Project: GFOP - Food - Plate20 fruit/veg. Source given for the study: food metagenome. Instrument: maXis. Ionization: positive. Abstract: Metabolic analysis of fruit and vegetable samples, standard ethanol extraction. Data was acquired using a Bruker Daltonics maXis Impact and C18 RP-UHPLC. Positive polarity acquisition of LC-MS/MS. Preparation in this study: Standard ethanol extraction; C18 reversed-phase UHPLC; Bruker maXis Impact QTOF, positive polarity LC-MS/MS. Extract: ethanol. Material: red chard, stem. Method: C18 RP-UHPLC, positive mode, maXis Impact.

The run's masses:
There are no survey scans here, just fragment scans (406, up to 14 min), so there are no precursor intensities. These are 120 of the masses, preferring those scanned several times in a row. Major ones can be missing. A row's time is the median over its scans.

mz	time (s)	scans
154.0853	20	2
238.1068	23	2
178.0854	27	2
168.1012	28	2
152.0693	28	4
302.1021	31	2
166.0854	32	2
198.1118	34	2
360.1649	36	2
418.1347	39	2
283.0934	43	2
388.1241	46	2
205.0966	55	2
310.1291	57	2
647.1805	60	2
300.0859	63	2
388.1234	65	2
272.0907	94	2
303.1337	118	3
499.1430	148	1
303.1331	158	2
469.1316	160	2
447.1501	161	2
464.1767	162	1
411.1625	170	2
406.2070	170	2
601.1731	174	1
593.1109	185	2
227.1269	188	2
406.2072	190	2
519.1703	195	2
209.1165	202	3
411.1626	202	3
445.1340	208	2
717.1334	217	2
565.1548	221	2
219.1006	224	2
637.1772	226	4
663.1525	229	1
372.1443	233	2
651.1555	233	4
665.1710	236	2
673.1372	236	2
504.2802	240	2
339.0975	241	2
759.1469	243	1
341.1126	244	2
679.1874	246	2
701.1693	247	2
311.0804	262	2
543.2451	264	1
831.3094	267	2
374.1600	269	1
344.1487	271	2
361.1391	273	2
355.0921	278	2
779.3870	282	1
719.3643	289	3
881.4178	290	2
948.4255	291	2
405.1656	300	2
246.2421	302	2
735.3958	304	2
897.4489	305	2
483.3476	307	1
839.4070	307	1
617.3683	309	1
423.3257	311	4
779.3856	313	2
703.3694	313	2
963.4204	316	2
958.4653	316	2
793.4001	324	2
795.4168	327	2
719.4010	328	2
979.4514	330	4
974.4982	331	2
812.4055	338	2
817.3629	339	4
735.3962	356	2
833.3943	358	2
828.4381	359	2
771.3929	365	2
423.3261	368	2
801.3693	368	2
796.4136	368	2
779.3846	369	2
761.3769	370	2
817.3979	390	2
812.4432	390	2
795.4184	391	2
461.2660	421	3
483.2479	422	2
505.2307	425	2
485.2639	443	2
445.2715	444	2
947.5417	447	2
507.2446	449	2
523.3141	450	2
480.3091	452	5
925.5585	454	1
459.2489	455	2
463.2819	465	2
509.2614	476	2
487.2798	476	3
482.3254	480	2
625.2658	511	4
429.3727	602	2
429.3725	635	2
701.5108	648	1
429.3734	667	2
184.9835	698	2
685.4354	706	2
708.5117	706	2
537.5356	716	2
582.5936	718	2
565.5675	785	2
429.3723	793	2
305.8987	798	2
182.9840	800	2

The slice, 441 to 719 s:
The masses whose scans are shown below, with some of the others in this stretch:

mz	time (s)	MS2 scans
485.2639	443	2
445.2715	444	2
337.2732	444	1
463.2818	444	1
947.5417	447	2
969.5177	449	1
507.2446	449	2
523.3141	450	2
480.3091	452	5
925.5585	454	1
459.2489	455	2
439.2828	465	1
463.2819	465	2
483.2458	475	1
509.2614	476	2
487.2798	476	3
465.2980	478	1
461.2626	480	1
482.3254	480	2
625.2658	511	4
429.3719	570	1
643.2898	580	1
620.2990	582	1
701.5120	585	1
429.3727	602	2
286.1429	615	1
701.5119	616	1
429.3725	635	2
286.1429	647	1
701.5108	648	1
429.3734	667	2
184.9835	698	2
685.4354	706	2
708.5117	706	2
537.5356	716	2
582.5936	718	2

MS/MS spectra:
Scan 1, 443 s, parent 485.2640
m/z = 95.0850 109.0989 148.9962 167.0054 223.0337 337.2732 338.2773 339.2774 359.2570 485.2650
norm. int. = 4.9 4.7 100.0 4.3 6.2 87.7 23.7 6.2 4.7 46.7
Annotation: Tentatively CCCCCC=CCC=CCCCCCCCC(=O)OCC(O)COP(=O)(O)OCC or a related isomer (C23H43O7P, [M+Na]+).
Fragment ions:
95.0850 = C7H11+
148.9962 = C2H7NaO4P+
167.0054 = C2H9NaO5P+
337.2732 = C21H37O3+ loss of C2H6NaO4P
485.2650 = C23H43NaO7P+ precursor
Chance of each structure for C23H43O7P [M+Na]+:
0.35 CCCCCC=CCC=CCCCCCCCC(=O)OCC(O)COP(=O)(O)OCC
0.07 CCCCCC=CCC=CCCCCCCCC(=O)OCC(O)COP(=O)(OC)OC (in silico)
0.58 not listed

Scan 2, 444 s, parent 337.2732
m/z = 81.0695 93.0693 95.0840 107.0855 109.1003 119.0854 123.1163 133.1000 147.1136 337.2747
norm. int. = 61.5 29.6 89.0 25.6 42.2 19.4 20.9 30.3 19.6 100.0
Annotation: Formula candidates: C21H37O3+, score 0.77. Under C21H37O3+: assigned product ions: 133.1000 C10H13+, 123.1163 C9H15+, 119.0854 C9H11+, 109.1003 C8H13+, 107.0855 C8H11+, 95.0840 C7H11+, 93.0693 C7H9+, 81.0695 C6H9+.

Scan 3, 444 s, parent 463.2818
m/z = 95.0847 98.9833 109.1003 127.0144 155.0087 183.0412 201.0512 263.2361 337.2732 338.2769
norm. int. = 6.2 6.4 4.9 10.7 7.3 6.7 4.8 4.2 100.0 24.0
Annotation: Comes out with scan 1, and together they fit one molecule, C23H43O7P, as [M+Na]+ there and [M+H]+ here. Tentatively CCCCCC=CCC=CCCCCCCCC(=O)OCC(O)COP(=O)(O)OCC or a related isomer (C23H43O7P, [M+H]+). Likely class: Glycerophospholipids.
Fragment ions:
95.0847 = C7H11+
98.9833 = H4O4P+
109.1003 = C8H13+
127.0144 = C2H8O4P+
155.0087 = C3H8O5P+
201.0512 = C5H14O6P+
263.2361 = C18H31O+
337.2732 = C21H37O3+ loss of C2H7O4P
Chance of each structure for C23H43O7P [M+H]+:
0.41 CCCCCC=CCC=CCCCCCCCC(=O)OCC(O)COP(=O)(O)OCC
0.05 CCCCCC=CCC=CCCCCCCCC(=O)OC(CO)COP(=O)(O)OCC (in silico)
0.54 not listed

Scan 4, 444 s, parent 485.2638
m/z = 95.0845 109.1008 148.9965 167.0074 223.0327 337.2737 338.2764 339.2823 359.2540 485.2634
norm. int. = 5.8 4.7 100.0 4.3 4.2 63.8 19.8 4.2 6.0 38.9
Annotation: Tentatively CCCCCC=CCC=CCCCCCCCC(=O)OCC(O)COP(=O)(O)OCC or a related isomer (C23H43O7P, [M+Na]+). Likely class: Glycerophospholipids.
Fragment ions:
95.0845 = C7H11+
109.1008 = C8H13+
148.9965 = C2H7NaO4P+
167.0074 = C2H9NaO5P+
223.0327 = C5H13NaO6P+
337.2737 = C21H37O3+ loss of C2H6NaO4P
359.2540 = C21H36NaO3+ loss of C2H7O4P
485.2634 = C23H43NaO7P+ precursor
Chance of each structure for C23H43O7P [M+Na]+:
0.35 CCCCCC=CCC=CCCCCCCCC(=O)OCC(O)COP(=O)(O)OCC
0.07 CCCCCC=CCC=CCCCCCCCC(=O)OCC(O)COP(=O)(OC)OC (in silico)
0.58 not listed

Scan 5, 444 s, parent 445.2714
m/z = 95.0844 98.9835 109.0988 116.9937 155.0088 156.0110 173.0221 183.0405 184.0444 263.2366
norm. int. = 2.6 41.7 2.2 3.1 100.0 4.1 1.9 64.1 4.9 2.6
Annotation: Ion formula probably C23H42O6P+. Another ion of the same compound would help confirm this.
Fragment ions:
98.9835 = H4O4P+
155.0088 = C3H8O5P+
183.0405 = C5H12O5P+

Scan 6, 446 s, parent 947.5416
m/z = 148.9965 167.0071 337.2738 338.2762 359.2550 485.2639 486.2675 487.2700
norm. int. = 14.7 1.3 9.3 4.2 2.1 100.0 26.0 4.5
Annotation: Comes out with scan 1, and together they fit one molecule, C23H43O7P, as [M+Na]+ there and [2M+Na]+ here. The ion is then C46H86NaO14P2+.
Fragment ions:
148.9965 = C2H7NaO4P+

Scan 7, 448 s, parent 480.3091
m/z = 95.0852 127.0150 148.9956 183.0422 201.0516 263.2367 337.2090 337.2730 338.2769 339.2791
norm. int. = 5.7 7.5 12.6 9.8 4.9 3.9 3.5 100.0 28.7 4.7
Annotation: Likely formula C23H43O7P ([M+NH4]+, ion C23H47NO7P+).
Fragment ions:
95.0852 = C7H11+
127.0150 = C2H8O4P+
183.0422 = C12H7O2+
337.2730 = C21H37O3+
Chance of each structure for C23H43O7P [M+NH4]+:
0.45 CCCCCC=CCC=CCCCCCCCC(=O)OCC(O)COP(=O)(O)OCC
0.06 CCCCCC=CCC=CCCCCCCCC(=O)OCC(O)COP(=O)(OC)OC (in silico)
0.49 not listed

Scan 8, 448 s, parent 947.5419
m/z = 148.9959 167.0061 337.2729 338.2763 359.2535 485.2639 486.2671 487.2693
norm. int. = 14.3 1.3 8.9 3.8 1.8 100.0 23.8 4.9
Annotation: Comes out with scan 1, and the two masses fit one molecule, C23H43O7P, as [M+Na]+ there and [2M+Na]+ here. The ion is then C46H86NaO14P2+.
Fragment ions:
148.9959 = C2H7NaO4P+
337.2729 = C21H37O3+

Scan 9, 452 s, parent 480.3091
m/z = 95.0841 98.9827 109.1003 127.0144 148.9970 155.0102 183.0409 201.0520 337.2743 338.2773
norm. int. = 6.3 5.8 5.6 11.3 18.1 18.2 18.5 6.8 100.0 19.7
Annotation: The ion is C23H47NO7P+. Likely class: Glycerophospholipids.
Fragment ions:
95.0841 = C7H11+
98.9827 = H4O4P+
109.1003 = C8H13+
127.0144 = C2H8O4P+
155.0102 = C3H8O5P+
183.0409 = C5H12O5P+

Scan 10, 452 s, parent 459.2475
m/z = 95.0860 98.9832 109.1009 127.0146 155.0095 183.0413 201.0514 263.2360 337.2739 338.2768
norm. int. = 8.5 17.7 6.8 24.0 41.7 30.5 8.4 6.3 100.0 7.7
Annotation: Ion formula probably C21H41NaO7P+. Another ion of the same compound would help confirm this.
Fragment ions:
95.0860 = C7H11+
109.1009 = C8H13+
263.2360 = C18H31O+

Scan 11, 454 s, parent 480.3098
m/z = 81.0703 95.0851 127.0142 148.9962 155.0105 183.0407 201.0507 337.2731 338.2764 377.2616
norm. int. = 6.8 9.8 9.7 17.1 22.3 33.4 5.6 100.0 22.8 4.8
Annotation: Likely formula C23H43O7P ([M+NH4]+, ion C23H47NO7P+).
Fragment ions:
81.0703 = C6H9+
95.0851 = C7H11+
127.0142 = C2H8O4P+
183.0407 = C5H12O5P+
201.0507 = C5H14O6P+
337.2731 = C21H37O3+
Chance of each structure for C23H43O7P [M+NH4]+:
0.45 CCCCCC=CCC=CCCCCCCCC(=O)OCC(O)COP(=O)(O)OCC
0.06 CCCCCC=CCC=CCCCCCCCC(=O)OCC(O)COP(=O)(OC)OC (in silico)
0.49 not listed

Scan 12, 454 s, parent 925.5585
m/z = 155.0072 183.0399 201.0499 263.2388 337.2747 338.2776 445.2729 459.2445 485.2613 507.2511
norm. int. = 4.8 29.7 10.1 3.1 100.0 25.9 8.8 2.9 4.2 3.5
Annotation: Elutes with scan 7, and the two masses fit one molecule, C23H43O7P, as [M+NH4]+ there and [2M+H]+ here. The ion is then C46H87O14P2+.
Fragment ions:
183.0399 = C5H12O5P+
201.0499 = C5H14O6P+

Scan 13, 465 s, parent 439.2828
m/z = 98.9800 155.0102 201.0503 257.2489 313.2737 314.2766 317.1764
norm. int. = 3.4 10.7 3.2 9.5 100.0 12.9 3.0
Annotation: Tentatively CCCCCCCCCCCCCCCC(=O)OCC(O)COP(=O)(O)OCC or a related isomer (C21H43O7P, [M+H]+). Likely class: Glycerophospholipids.
Fragment ions:
313.2737 = C19H37O3+ loss of C2H7O4P

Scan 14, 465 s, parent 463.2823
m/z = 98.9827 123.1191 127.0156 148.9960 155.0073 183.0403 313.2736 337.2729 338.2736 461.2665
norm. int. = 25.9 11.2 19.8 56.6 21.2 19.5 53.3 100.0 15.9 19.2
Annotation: Likely formula C23H43O7P ([M+H]+, ion C23H44O7P+). Likely class: Glycerophospholipids. A better scan would help confirm this.
Fragment ions:
98.9827 = H4O4P+
183.0403 = C5H12O5P+
313.2736 = C19H37O3+ loss of C4H7O4P
337.2729 = C21H37O3+ loss of C2H7O4P
Chance of each structure for C23H43O7P [M+H]+:
0.45 CCCCCC=CCC=CCCCCCCCC(=O)OCC(O)COP(=O)(O)OCC
0.04 CCCCCC=CCC=CCCCCCCCC(=O)OCC(O)COP(=O)(OC)OC (in silico)
0.03 CCCCCC=CCC=CCCCCCCCC(=O)OC(CO)COP(=O)(O)OCC (in silico)
0.48 not listed

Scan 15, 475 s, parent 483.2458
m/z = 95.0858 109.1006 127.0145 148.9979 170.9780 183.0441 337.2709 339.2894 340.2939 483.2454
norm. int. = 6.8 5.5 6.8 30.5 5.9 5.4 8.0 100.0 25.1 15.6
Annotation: Small ions: 109.1006 C8H13+, 95.0858 C7H11+.

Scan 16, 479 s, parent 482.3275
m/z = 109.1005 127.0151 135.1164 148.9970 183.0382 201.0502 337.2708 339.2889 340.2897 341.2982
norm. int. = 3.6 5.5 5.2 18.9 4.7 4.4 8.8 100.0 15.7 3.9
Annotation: Ion formula probably C23H49NO7P+. Another ion of the same compound would help confirm this.
Fragment ions:
127.0151 = C2H8O4P+
135.1164 = C10H15+
201.0502 = C5H14O6P+
337.2708 = C21H37O3+
339.2889 = C21H39O3+

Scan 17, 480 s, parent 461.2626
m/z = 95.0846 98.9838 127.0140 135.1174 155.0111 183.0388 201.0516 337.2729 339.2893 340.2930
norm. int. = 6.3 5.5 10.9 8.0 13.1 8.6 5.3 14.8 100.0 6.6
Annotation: Ion formula probably C21H43NaO7P+. A better scan would help confirm this.

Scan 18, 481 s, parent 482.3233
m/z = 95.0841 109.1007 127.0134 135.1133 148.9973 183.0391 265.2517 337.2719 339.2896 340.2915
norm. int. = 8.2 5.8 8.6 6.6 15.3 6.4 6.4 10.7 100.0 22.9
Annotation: Likely formula C23H45O7P ([M+NH4]+, ion C23H49NO7P+). Another ion of the same compound would help confirm this.
Fragment ions:
95.0841 = C7H11+
109.1007 = C8H13+
127.0134 = C2H8O4P+
148.9973 = C4H6O4P+
183.0391 = C5H12O5P+
265.2517 = C18H33O+
337.2719 = C21H37O3+
339.2896 = C21H39O3+

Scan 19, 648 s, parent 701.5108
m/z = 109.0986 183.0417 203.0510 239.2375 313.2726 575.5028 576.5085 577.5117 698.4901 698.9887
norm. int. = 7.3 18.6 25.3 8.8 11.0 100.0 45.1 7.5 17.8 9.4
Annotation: Tentatively 1-palmitoyl-2-linoleoyl-glycero-3-phosphoethanol, CCCCCC=CCC=CCCCCCCCC(=O)OC(COC(=O)CCCCCCCCCCCCCCC)COP(=O)(O)OCC or a related isomer (C39H73O8P, [M+H]+).
Fragment ions:
313.2726 = C19H37O3+
575.5028 = C37H67O4+ loss of C2H7O4P

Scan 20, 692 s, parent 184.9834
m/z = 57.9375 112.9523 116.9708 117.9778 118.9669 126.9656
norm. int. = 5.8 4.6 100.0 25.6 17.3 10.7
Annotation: Reads as inorganic or metal-containing ion.

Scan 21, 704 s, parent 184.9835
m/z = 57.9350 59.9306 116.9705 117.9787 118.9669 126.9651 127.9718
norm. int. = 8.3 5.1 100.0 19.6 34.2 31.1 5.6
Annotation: Reads as inorganic or metal-containing ion.

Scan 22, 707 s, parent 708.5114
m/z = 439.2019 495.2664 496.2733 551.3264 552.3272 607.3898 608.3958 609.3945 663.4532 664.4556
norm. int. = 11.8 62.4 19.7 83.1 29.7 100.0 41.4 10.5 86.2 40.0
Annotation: Formula candidates: C37H75NO9P+, score 0.12. Losses from the precursor: C2H7N to 663.4532.

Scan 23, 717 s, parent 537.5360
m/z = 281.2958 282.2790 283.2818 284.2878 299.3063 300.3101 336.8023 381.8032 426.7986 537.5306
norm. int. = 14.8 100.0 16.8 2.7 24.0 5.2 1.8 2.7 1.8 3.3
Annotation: Tentatively N-[2-(hexadecanoylamino)ethyl]hexadecanamide, CCCCCCCCCCCCCCCC(=O)NCCNC(=O)CCCCCCCCCCCCCCC or a related isomer (C34H68N2O2, [M+H]+). A better scan would help confirm this.
Fragment ions:
282.2790 = C18H36NO+
537.5306 = C34H69N2O2+ precursor

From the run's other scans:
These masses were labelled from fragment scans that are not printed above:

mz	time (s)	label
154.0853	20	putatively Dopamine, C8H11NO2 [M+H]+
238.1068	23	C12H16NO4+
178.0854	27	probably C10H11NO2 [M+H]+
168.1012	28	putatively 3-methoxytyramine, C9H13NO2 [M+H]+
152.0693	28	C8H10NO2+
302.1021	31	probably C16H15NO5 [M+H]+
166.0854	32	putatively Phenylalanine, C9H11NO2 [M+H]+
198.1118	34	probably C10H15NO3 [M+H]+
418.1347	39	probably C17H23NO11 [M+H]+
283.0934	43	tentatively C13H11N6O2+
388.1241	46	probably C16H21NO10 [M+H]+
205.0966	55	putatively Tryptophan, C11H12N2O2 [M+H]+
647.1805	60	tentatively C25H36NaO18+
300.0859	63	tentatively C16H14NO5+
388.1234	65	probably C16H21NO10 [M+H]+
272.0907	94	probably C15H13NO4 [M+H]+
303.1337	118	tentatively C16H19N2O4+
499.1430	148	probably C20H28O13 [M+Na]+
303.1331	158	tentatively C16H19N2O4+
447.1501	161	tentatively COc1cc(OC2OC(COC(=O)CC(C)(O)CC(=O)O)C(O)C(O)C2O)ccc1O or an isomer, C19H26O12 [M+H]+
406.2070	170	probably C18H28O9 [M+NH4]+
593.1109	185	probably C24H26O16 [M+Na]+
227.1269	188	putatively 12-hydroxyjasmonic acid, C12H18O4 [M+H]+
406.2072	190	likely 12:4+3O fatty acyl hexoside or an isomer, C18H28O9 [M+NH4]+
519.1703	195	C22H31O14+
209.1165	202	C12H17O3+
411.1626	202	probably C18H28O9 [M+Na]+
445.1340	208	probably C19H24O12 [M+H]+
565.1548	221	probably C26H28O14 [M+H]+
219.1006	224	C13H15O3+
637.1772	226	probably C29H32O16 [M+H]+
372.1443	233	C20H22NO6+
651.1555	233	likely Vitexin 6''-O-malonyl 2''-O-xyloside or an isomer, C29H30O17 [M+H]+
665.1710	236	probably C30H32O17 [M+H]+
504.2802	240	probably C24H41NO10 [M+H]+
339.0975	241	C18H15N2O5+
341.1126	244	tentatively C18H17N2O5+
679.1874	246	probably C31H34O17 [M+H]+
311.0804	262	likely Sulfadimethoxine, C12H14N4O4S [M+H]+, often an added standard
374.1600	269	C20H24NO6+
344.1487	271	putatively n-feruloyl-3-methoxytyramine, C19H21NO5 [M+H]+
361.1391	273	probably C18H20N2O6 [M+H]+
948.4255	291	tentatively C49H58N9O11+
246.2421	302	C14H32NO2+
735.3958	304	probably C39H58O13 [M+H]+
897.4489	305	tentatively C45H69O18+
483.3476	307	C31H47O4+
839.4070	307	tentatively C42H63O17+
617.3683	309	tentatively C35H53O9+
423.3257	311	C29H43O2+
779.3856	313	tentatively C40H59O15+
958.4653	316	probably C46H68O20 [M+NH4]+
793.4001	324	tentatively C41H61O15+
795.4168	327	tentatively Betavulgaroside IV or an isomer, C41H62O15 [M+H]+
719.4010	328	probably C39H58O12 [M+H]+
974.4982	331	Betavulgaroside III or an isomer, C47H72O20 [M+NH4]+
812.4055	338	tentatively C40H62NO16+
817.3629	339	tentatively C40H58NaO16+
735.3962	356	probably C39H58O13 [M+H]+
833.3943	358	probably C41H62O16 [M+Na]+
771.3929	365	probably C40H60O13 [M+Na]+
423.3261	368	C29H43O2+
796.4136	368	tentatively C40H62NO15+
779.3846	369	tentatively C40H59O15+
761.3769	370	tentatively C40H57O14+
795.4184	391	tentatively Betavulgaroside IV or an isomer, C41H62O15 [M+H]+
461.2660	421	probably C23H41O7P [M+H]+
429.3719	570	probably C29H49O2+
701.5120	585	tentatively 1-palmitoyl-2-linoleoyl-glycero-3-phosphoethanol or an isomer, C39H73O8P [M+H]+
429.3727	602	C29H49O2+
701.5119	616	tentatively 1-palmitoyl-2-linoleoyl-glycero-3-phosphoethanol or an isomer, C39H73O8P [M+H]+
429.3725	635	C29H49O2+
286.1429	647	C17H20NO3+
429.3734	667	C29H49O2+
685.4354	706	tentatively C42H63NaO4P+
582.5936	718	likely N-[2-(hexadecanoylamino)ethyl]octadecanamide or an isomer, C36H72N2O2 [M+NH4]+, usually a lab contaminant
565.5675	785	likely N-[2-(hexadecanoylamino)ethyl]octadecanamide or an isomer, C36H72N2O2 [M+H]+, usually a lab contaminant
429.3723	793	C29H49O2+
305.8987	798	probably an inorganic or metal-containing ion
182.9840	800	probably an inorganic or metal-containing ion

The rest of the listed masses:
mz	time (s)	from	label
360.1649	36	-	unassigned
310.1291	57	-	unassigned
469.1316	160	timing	probably [M+Na]+ of the molecule that gives 447.1501 (C19H26O12)
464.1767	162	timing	probably [M+NH4]+ of the molecule that gives 447.1501 (C19H26O12)
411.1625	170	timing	probably [M+Na]+ of the molecule that gives 406.2070 (C18H28O9)
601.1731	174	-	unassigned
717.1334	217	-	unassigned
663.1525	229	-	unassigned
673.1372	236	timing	probably [M+Na]+ of the molecule that gives 651.1555 (likely Vitexin 6''-O-malonyl 2''-O-xyloside or an isomer)
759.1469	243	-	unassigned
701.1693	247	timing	probably [M+Na]+ of the molecule that gives 679.1874 (C31H34O17)
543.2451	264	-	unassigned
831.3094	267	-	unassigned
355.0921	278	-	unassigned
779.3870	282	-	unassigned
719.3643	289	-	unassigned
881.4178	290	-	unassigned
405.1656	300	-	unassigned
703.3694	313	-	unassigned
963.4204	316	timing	probably [M+Na]+ of the molecule that gives 958.4653 (C46H68O20)
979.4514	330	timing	probably [M+Na]+ of the molecule that gives 974.4982 (Betavulgaroside III or an isomer)
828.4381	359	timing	probably [M+NH4]+ of the molecule that gives 833.3943 (C41H62O16)
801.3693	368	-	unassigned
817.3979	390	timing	probably [M+Na]+ of the molecule that gives 795.4184 (tentatively Betavulgaroside IV or an isomer)
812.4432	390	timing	probably [M+NH4]+ of the molecule that gives 795.4184 (tentatively Betavulgaroside IV or an isomer)
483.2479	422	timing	probably [M+Na]+ of the molecule that gives 461.2660 (C23H41O7P)
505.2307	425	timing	probably [M+2Na-H]+ of the molecule that gives 461.2660 (C23H41O7P)
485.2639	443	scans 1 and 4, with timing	probably [M+Na]+ of the molecule that gives 463.2818 (tentatively CCCCCC=CCC=CCCCCCCCC(=O)OCC(O)COP(=O)(O)OCC or an isomer)
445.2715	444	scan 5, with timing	probably [M+H-H2O]+ of the molecule that gives 463.2818 (tentatively CCCCCC=CCC=CCCCCCCCC(=O)OCC(O)COP(=O)(O)OCC or an isomer)
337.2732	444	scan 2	unassigned
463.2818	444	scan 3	tentatively CCCCCC=CCC=CCCCCCCCC(=O)OCC(O)COP(=O)(O)OCC or an isomer, C23H43O7P [M+H]+
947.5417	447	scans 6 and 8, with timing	probably [2M+Na]+ of the molecule that gives 463.2818 (tentatively CCCCCC=CCC=CCCCCCCCC(=O)OCC(O)COP(=O)(O)OCC or an isomer)
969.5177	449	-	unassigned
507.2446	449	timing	probably [M+2Na-H]+ of the molecule that gives 480.3091 (C23H43O7P)
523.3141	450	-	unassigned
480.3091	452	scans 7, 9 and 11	probably C23H43O7P [M+NH4]+
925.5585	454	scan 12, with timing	probably [2M+H]+ of the molecule that gives 480.3091 (C23H43O7P)
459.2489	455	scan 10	tentatively C21H41NaO7P+
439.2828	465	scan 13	tentatively CCCCCCCCCCCCCCCC(=O)OCC(O)COP(=O)(O)OCC or an isomer, C21H43O7P [M+H]+
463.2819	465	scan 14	probably C23H43O7P [M+H]+
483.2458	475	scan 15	unassigned
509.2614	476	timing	probably [M+2Na-H]+ of the molecule that gives 482.3254 (C23H45O7P)
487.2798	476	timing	probably [M+Na]+ of the molecule that gives 482.3254 (C23H45O7P)
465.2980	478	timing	probably [M+H]+ of the molecule that gives 482.3254 (C23H45O7P)
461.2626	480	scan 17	tentatively C21H43NaO7P+
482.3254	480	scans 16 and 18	probably C23H45O7P [M+NH4]+
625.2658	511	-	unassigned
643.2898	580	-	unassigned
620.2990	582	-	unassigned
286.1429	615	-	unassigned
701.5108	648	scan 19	tentatively 1-palmitoyl-2-linoleoyl-glycero-3-phosphoethanol or an isomer, C39H73O8P [M+H]+
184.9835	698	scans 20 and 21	probably an inorganic or metal-containing ion
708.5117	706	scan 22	unassigned
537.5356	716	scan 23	tentatively N-[2-(hexadecanoylamino)ethyl]hexadecanamide or an isomer, C34H68N2O2 [M+H]+, usually a lab contaminant

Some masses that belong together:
- At 161 s, 3 masses probably come from one molecule, tentatively COc1cc(OC2OC(COC(=O)CC(C)(O)CC(=O)O)C(O)C(O)C2O)ccc1O or an isomer (C19H26O12): 447.1501 [M+H]+, 469.1316 [M+Na]+ and 464.1767 [M+NH4]+.
- At 170 s, 2 masses probably come from one molecule, C18H28O9: 406.2070 [M+NH4]+ and 411.1625 [M+Na]+.
- At 233 s, 2 masses probably come from one molecule, likely Vitexin 6''-O-malonyl 2''-O-xyloside or an isomer (C29H30O17): 651.1555 [M+H]+ and 673.1372 [M+Na]+.
- At 246 s, 2 masses probably come from one molecule, C31H34O17: 679.1874 [M+H]+ and 701.1693 [M+Na]+.
- At 316 s, 2 masses probably come from one molecule, C46H68O20: 958.4653 [M+NH4]+ and 963.4204 [M+Na]+.
- At 331 s, 2 masses probably come from one molecule, Betavulgaroside III or an isomer (C47H72O20): 974.4982 [M+NH4]+ and 979.4514 [M+Na]+.
- At 358 s, 2 masses probably come from one molecule, C41H62O16: 833.3943 [M+Na]+ and 828.4381 [M+NH4]+.
- At 391 s, 3 masses probably come from one molecule, tentatively Betavulgaroside IV or an isomer (C41H62O15): 795.4184 [M+H]+, 817.3979 [M+Na]+ and 812.4432 [M+NH4]+.
- At 421 s, 3 masses probably come from one molecule, C23H41O7P: 461.2660 [M+H]+, 483.2479 [M+Na]+ and 505.2307 [M+2Na-H]+.
- At 444 s, 4 masses probably come from one molecule, tentatively CCCCCC=CCC=CCCCCCCCC(=O)OCC(O)COP(=O)(O)OCC or an isomer (C23H43O7P): 463.2818 [M+H]+, 485.2639 [M+Na]+, 445.2715 [M+H-H2O]+ and 947.5417 [2M+Na]+.
- At 452 s, 3 masses probably come from one molecule, C23H43O7P: 480.3091 [M+NH4]+, 507.2446 [M+2Na-H]+ and 925.5585 [2M+H]+.
- At 480 s, 4 masses probably come from one molecule, C23H45O7P: 482.3254 [M+NH4]+, 465.2980 [M+H]+, 487.2798 [M+Na]+ and 509.2614 [M+2Na-H]+.